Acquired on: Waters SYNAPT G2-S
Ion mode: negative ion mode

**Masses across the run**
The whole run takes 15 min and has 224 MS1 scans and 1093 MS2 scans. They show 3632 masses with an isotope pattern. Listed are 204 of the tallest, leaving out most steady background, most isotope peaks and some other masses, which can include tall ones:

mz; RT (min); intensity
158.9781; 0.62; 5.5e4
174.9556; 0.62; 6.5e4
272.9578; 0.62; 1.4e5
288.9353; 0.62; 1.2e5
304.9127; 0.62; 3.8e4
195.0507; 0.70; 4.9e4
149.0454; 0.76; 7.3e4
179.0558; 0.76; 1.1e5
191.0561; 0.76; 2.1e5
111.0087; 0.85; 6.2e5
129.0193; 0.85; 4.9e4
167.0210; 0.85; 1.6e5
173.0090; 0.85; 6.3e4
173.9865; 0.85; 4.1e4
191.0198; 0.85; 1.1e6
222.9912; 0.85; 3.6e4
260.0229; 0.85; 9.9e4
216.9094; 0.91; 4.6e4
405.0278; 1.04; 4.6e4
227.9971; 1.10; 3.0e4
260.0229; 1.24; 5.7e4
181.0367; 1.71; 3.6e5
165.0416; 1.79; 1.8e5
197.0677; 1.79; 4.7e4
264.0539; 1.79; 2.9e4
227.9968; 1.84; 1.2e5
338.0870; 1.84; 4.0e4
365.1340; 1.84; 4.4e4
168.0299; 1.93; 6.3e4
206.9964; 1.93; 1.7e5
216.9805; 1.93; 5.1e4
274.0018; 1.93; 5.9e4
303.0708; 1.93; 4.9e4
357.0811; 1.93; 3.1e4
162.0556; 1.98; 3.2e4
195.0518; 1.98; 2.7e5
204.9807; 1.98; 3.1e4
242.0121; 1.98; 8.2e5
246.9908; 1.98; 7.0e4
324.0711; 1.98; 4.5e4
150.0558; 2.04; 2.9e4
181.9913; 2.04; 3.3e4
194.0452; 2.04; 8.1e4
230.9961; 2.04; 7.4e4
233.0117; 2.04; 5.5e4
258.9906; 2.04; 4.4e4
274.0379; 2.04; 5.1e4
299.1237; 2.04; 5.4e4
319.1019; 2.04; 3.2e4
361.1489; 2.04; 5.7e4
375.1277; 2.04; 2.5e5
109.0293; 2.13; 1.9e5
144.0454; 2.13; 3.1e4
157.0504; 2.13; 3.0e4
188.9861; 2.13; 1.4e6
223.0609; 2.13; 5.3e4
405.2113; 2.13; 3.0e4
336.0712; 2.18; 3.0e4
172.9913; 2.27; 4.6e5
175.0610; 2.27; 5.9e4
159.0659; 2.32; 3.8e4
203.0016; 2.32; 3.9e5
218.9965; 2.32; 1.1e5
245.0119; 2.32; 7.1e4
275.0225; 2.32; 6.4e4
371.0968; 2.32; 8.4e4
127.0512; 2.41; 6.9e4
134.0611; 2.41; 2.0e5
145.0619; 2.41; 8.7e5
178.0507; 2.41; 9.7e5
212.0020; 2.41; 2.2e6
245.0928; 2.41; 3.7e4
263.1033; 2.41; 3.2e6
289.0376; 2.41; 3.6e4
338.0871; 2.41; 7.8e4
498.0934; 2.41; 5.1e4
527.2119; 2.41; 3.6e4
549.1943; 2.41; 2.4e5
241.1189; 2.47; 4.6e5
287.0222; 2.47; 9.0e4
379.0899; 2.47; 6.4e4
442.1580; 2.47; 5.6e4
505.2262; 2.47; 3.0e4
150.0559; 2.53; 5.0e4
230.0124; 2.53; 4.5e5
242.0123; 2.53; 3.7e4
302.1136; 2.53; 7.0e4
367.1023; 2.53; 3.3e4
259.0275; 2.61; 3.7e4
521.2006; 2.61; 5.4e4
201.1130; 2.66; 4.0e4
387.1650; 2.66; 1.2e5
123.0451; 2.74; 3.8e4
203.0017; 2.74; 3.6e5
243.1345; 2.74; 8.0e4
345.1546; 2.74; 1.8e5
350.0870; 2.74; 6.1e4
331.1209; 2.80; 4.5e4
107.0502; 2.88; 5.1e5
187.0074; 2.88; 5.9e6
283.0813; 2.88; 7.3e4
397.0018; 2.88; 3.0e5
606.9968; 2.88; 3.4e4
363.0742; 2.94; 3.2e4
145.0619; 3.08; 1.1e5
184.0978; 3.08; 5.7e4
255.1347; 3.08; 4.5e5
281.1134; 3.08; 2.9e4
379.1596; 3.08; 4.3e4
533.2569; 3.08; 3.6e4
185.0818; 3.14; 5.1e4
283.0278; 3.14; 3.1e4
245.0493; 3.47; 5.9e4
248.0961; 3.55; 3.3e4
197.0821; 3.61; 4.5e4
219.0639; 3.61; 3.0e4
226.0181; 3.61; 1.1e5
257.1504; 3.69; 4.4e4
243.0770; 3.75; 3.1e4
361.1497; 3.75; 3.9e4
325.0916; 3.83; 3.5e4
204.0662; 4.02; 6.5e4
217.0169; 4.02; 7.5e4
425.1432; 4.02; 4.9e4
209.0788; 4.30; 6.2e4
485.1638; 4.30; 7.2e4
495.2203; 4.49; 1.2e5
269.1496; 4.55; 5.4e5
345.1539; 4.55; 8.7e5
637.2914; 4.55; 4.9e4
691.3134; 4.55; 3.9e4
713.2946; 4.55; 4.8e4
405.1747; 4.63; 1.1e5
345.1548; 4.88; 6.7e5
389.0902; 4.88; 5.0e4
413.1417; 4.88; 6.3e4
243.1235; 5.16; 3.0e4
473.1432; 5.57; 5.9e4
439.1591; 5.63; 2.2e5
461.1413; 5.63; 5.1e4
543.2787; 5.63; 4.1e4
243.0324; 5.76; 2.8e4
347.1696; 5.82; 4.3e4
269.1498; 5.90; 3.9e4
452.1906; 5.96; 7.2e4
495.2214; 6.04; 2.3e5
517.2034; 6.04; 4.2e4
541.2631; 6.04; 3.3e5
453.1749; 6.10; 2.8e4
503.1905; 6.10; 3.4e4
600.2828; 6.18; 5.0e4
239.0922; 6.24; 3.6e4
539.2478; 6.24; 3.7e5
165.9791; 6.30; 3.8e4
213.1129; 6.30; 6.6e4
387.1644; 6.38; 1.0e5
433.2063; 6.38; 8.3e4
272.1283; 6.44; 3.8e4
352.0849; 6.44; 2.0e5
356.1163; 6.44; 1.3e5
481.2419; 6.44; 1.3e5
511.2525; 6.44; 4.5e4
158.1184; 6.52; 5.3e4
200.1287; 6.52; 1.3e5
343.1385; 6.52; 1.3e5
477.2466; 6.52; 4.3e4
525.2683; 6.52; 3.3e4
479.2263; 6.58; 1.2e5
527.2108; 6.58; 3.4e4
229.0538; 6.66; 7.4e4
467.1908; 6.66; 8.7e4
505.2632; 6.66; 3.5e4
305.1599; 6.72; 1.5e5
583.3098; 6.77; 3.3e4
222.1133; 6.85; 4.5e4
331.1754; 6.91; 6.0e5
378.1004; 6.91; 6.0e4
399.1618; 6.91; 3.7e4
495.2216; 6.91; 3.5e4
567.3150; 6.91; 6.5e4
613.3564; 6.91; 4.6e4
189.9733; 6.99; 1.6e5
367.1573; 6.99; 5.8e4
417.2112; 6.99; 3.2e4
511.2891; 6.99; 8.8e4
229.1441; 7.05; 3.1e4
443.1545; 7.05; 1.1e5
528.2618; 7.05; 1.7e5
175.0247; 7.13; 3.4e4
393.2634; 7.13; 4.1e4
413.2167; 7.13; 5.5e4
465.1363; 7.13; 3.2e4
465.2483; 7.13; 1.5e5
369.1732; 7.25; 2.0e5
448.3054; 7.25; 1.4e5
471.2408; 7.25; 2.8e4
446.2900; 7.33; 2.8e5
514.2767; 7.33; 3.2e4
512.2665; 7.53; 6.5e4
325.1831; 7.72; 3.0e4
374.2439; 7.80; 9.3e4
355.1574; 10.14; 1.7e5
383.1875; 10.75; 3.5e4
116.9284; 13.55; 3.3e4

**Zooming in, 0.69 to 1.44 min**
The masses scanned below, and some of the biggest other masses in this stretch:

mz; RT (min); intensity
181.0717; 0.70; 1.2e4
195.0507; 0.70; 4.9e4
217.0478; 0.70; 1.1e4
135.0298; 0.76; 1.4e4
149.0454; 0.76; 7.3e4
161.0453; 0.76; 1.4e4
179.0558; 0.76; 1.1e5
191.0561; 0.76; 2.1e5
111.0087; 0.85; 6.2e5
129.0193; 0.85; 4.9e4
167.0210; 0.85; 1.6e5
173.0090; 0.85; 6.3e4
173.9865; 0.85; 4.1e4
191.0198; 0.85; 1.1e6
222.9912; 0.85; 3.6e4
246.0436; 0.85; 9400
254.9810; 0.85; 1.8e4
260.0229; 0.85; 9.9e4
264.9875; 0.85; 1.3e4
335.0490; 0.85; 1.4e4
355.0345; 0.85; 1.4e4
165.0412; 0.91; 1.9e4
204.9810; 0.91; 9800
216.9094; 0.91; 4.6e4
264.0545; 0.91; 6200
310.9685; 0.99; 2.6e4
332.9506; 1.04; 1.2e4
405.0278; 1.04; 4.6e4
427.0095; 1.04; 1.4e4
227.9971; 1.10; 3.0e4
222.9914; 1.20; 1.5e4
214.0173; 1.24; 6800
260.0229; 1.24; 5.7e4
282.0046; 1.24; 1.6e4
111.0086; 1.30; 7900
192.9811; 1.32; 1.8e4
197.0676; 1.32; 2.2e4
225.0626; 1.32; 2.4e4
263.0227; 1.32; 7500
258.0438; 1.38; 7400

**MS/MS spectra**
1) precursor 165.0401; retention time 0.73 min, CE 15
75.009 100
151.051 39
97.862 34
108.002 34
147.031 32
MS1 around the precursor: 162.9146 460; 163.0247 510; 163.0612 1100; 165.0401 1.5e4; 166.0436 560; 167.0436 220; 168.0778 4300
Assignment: Losses from the precursor: H2O to 147.031. Fragment formulas: 147.031 C5H7O5-, 75.009 C2H3O3-. C5H9O6-; most likely C5H10O6 as [M-H]-. No structure assigned. (p = 0.73).
Ranked candidates for C5H10O6 [M-H]-: Xylonic acid, O=C(O)C(O)C(O)C(O)CO 30%; none of these 70%

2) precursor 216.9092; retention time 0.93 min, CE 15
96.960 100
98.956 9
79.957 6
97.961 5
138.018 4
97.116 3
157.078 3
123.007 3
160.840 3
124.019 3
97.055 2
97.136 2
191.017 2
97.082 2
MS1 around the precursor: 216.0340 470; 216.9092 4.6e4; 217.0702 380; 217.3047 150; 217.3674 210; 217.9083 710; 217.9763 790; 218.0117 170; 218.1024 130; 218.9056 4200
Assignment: Reads as inorganic or metal-containing ion. This scan alone may not settle the call. (p = 0.78)

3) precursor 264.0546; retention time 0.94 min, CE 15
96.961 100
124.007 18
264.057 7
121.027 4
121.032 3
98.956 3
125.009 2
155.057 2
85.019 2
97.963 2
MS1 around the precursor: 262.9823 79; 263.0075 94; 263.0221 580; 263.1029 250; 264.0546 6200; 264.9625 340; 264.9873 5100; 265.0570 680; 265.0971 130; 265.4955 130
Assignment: Candidate ion formulas, none certain: C9H14NO6S- 0.76. The first would be C9H15NO6S as [M-H]-. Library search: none.

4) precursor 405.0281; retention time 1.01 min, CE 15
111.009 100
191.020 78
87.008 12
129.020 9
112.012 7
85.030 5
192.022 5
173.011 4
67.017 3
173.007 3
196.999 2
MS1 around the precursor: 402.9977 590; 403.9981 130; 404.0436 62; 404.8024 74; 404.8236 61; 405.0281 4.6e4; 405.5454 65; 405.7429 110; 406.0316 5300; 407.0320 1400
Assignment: No formula scored well. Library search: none.

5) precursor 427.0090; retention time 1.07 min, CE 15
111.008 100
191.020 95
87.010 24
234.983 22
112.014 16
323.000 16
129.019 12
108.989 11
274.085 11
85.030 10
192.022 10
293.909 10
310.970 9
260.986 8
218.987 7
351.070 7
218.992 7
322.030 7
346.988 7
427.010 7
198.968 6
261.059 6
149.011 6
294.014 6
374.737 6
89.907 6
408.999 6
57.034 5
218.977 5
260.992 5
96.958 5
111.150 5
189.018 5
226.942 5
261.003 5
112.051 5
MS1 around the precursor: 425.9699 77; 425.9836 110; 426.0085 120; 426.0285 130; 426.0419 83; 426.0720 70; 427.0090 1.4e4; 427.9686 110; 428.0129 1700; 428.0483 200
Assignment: No formula scored well. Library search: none.

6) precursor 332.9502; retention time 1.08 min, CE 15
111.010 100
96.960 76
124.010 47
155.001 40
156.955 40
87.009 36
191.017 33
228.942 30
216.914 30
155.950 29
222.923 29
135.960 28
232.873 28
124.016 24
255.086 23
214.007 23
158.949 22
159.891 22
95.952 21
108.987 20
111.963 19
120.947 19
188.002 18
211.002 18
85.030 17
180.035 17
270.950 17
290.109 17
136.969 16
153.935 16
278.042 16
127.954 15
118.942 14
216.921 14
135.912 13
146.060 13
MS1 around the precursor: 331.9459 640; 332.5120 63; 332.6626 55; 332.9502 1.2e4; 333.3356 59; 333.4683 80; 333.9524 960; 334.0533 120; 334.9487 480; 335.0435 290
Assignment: No formula scored well. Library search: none.

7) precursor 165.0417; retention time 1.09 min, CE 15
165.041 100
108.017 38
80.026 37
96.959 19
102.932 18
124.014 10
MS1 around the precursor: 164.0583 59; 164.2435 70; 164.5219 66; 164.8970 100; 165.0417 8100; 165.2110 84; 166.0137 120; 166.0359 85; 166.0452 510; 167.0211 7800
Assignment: Tentative composition C6H5N4O2-.

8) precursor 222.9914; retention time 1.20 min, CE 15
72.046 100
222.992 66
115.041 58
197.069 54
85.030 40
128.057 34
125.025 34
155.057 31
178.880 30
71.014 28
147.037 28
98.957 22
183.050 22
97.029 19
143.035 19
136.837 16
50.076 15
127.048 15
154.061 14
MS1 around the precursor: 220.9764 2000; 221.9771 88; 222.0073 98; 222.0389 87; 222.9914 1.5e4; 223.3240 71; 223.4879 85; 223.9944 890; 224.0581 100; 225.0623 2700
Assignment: Losses from the precursor: SO3 to 143.035. No formula scored well. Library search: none.

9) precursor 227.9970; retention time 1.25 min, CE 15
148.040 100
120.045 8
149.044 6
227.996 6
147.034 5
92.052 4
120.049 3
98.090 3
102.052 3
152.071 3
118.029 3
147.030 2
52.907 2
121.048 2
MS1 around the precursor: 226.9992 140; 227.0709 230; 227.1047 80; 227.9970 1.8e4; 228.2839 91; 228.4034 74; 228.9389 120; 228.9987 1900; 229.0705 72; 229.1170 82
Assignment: Losses from the precursor: SO3 to 148.040. C8H6NO5S-; most likely C8H7NO5S as [M-H]-. No structure assigned. This scan alone may not settle the call. (p = 0.88).
Ranked candidates for C8H7NO5S [M-H]-: 3-hydroxyindolin-2-one sulfate, O=S(=O)(O)OC1C(O)=Nc2ccccc21 12%; (2-oxo-1,3-dihydroindol-5-yl) hydrogen sulfate, O=C1Cc2cc(OS(=O)(=O)O)ccc2N1 5%; (5-hydroxy-1H-indol-6-yl) hydrogen sulfate, O=S(=O)(O)Oc1cc2[nH]ccc2cc1O 3%; none of these 80%

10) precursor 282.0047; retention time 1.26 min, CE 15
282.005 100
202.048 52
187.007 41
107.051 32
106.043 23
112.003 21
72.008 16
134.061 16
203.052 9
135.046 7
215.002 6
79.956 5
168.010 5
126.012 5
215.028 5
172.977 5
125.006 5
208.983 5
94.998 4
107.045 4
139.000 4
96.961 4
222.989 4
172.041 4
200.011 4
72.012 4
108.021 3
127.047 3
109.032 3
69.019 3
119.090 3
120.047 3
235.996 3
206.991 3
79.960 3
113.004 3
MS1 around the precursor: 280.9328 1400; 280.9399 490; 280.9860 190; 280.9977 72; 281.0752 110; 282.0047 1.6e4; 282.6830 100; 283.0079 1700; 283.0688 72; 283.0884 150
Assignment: Losses from the precursor: SO3 to 202.048. Tentative composition C9H9NNaO6S-. Another ion of the same compound would help confirm this. (p = 0.57)

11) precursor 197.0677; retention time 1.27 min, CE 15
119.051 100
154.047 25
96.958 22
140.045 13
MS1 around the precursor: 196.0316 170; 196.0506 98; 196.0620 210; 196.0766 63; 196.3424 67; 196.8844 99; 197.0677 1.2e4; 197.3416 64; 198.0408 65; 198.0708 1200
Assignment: Tentative composition C7H9N4O3-. Possibly formed in the source. Much of the strong signal is not assigned to this ion.

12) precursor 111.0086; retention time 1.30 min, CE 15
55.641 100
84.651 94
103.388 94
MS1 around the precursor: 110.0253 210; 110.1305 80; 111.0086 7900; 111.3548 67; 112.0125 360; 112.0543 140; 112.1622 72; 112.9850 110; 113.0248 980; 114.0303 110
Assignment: Tentative composition C5H3O3-. This scan alone may not settle the call. Much of the strong signal is not assigned to this ion.

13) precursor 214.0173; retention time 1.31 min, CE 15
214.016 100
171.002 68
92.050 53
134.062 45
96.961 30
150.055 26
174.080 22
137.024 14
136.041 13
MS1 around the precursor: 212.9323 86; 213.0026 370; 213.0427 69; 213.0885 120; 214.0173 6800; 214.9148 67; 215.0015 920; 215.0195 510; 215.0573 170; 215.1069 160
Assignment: Losses from the precursor: SO3 to 134.062. C8H8NO4S-; most likely C8H9NO4S as [M-H]-. No structure assigned. This scan alone may not settle the call. (p = 0.71).
Ranked candidates for C8H9NO4S [M-H]-: 4-acetamidobenzenesulfonic acid, CC(=O)Nc1ccc(S(=O)(=O)O)cc1 27%; none of these 73%

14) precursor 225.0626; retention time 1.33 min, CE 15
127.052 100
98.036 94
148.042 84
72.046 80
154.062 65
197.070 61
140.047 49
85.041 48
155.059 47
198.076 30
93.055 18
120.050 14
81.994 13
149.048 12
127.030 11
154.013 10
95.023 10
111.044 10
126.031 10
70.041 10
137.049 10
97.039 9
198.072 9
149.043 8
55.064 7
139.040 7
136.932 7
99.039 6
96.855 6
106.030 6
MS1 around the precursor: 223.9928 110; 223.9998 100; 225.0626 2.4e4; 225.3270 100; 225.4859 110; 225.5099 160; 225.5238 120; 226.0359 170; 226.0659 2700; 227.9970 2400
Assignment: Fragment formulas: 154.062 C6H8N3O2-, 127.052 C5H7N2O2-, 98.036 C3H4N3O-, 72.046 C3H6NO-. [M-H]- of C8H10N4O4; a weak lead is 5-Acetylamino-6-formylamino-3-methyluracil, CC(=O)Nc1c(NC=O)[nH]c(=O)n(C)c1=O or something close to it. (p = 0.50). Likely class: Organonitrogen compounds.
Ranked candidates for C8H10N4O4 [M-H]-: 5-Acetylamino-6-formylamino-3-methyluracil, CC(=O)Nc1c(NC=O)[nH]c(=O)n(C)c1=O 38%; none of these 62%

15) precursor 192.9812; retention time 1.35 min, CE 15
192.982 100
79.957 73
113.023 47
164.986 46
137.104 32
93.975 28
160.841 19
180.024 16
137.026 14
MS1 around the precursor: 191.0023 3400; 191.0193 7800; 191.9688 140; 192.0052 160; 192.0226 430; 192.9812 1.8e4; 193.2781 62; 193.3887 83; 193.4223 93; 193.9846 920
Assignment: Losses from the precursor: CO to 164.986. Assigned ions: 164.986 C4H5O5S-, 113.023 C5H5O3-. Tentative composition C5H5O6S-. (p = 0.59).
Ranked candidates for C5H6O6S [M-H]-: ethenyl 2,2-dioxo-1,3,2-dioxathiolane-4-carboxylate, C=COC(=O)C1COS(=O)(=O)O1 13%; 4-methyl-2,5-dioxooxolane-3-sulfonic acid, CC1C(=O)OC(=O)C1S(=O)(=O)O 5%; none of these 82%

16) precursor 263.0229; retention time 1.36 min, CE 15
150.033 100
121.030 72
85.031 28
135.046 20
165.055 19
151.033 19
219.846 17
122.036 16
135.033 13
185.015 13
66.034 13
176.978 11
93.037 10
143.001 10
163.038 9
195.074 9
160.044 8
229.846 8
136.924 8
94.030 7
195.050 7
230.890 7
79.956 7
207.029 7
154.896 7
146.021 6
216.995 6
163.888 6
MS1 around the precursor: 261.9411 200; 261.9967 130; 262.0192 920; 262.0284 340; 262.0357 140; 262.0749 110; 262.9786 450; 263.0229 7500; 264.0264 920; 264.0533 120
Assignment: Candidate ion formulas, none certain: C12H8ClN2O3- 0.08. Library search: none.

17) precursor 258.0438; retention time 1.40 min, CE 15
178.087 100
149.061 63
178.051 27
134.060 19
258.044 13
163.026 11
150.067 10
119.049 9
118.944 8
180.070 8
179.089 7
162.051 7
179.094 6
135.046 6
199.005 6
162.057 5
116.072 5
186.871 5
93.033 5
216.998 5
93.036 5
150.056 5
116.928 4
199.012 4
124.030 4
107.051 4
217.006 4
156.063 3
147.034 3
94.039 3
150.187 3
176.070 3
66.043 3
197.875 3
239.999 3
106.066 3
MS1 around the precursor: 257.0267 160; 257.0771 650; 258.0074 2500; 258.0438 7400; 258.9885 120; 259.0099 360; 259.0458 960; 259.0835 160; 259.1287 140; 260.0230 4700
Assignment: Losses from the precursor: SO3 to 178.087. Tentative composition C10H12NO5S-. This scan alone may not settle the call. (p = 0.70)

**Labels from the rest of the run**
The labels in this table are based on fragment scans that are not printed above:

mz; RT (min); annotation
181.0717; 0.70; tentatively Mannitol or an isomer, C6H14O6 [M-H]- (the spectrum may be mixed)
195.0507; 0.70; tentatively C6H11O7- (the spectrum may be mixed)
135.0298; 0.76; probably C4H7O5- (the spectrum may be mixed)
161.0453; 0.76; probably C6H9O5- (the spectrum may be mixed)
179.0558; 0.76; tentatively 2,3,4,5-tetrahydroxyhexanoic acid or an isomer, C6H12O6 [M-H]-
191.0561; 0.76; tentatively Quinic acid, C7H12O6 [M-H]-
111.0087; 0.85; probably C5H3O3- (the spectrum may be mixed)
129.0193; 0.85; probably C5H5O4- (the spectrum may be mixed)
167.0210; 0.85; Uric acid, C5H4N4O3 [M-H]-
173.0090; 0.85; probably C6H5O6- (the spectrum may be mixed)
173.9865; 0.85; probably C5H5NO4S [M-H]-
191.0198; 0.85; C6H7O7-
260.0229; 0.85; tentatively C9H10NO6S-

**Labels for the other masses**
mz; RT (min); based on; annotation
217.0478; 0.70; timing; probably [M+Cl]- of the molecule that gives 181.0717 (tentatively Mannitol or an isomer)
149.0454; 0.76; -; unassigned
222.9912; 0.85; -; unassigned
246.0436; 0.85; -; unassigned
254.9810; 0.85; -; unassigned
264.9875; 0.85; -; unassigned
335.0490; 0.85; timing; probably [2M-H]- of the molecule that gives 167.0210 (Uric acid)
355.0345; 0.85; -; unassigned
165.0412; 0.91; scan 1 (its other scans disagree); probably C5H10O6 [M-H]-
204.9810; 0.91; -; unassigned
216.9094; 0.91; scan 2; probably an inorganic or metal-containing ion
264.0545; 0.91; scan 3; unassigned
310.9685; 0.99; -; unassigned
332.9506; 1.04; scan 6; unassigned
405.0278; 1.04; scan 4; unassigned
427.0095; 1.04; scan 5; unassigned
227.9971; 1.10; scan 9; probably C8H7NO5S [M-H]-
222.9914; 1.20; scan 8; unassigned
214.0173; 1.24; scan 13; probably C8H9NO4S [M-H]-
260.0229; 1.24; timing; probably [M+HCOO]- of the molecule that gives 214.0173 (C8H9NO4S)
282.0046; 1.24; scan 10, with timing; probably [M-H+HCOONa]- of the molecule that gives 214.0173 (C8H9NO4S)
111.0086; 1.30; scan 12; tentatively C5H3O3- (the spectrum may be mixed)
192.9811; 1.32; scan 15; tentatively C5H5O6S-
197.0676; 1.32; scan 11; tentatively C7H9N4O3- (the spectrum may be mixed)
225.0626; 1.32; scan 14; tentatively 5-Acetylamino-6-formylamino-3-methyluracil or an isomer, C8H10N4O4 [M-H]-
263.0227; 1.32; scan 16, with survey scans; probably an isotope peak of 260.0229
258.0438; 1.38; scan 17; tentatively C10H12NO5S-

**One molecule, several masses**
- At 0.70 min, 2 masses probably come from one molecule, tentatively Mannitol or an isomer (C6H14O6): 181.0717 [M-H]- and 217.0478 [M+Cl]-.
- At 0.85 min, 2 masses probably come from one molecule, Uric acid (C5H4N4O3): 167.0210 [M-H]- and 335.0490 [2M-H]-.
- At 1.24 min, 3 masses probably come from one molecule, C8H9NO4S: 214.0173 [M-H]-, 260.0229 [M+HCOO]- and 282.0046 [M-H+HCOONa]-.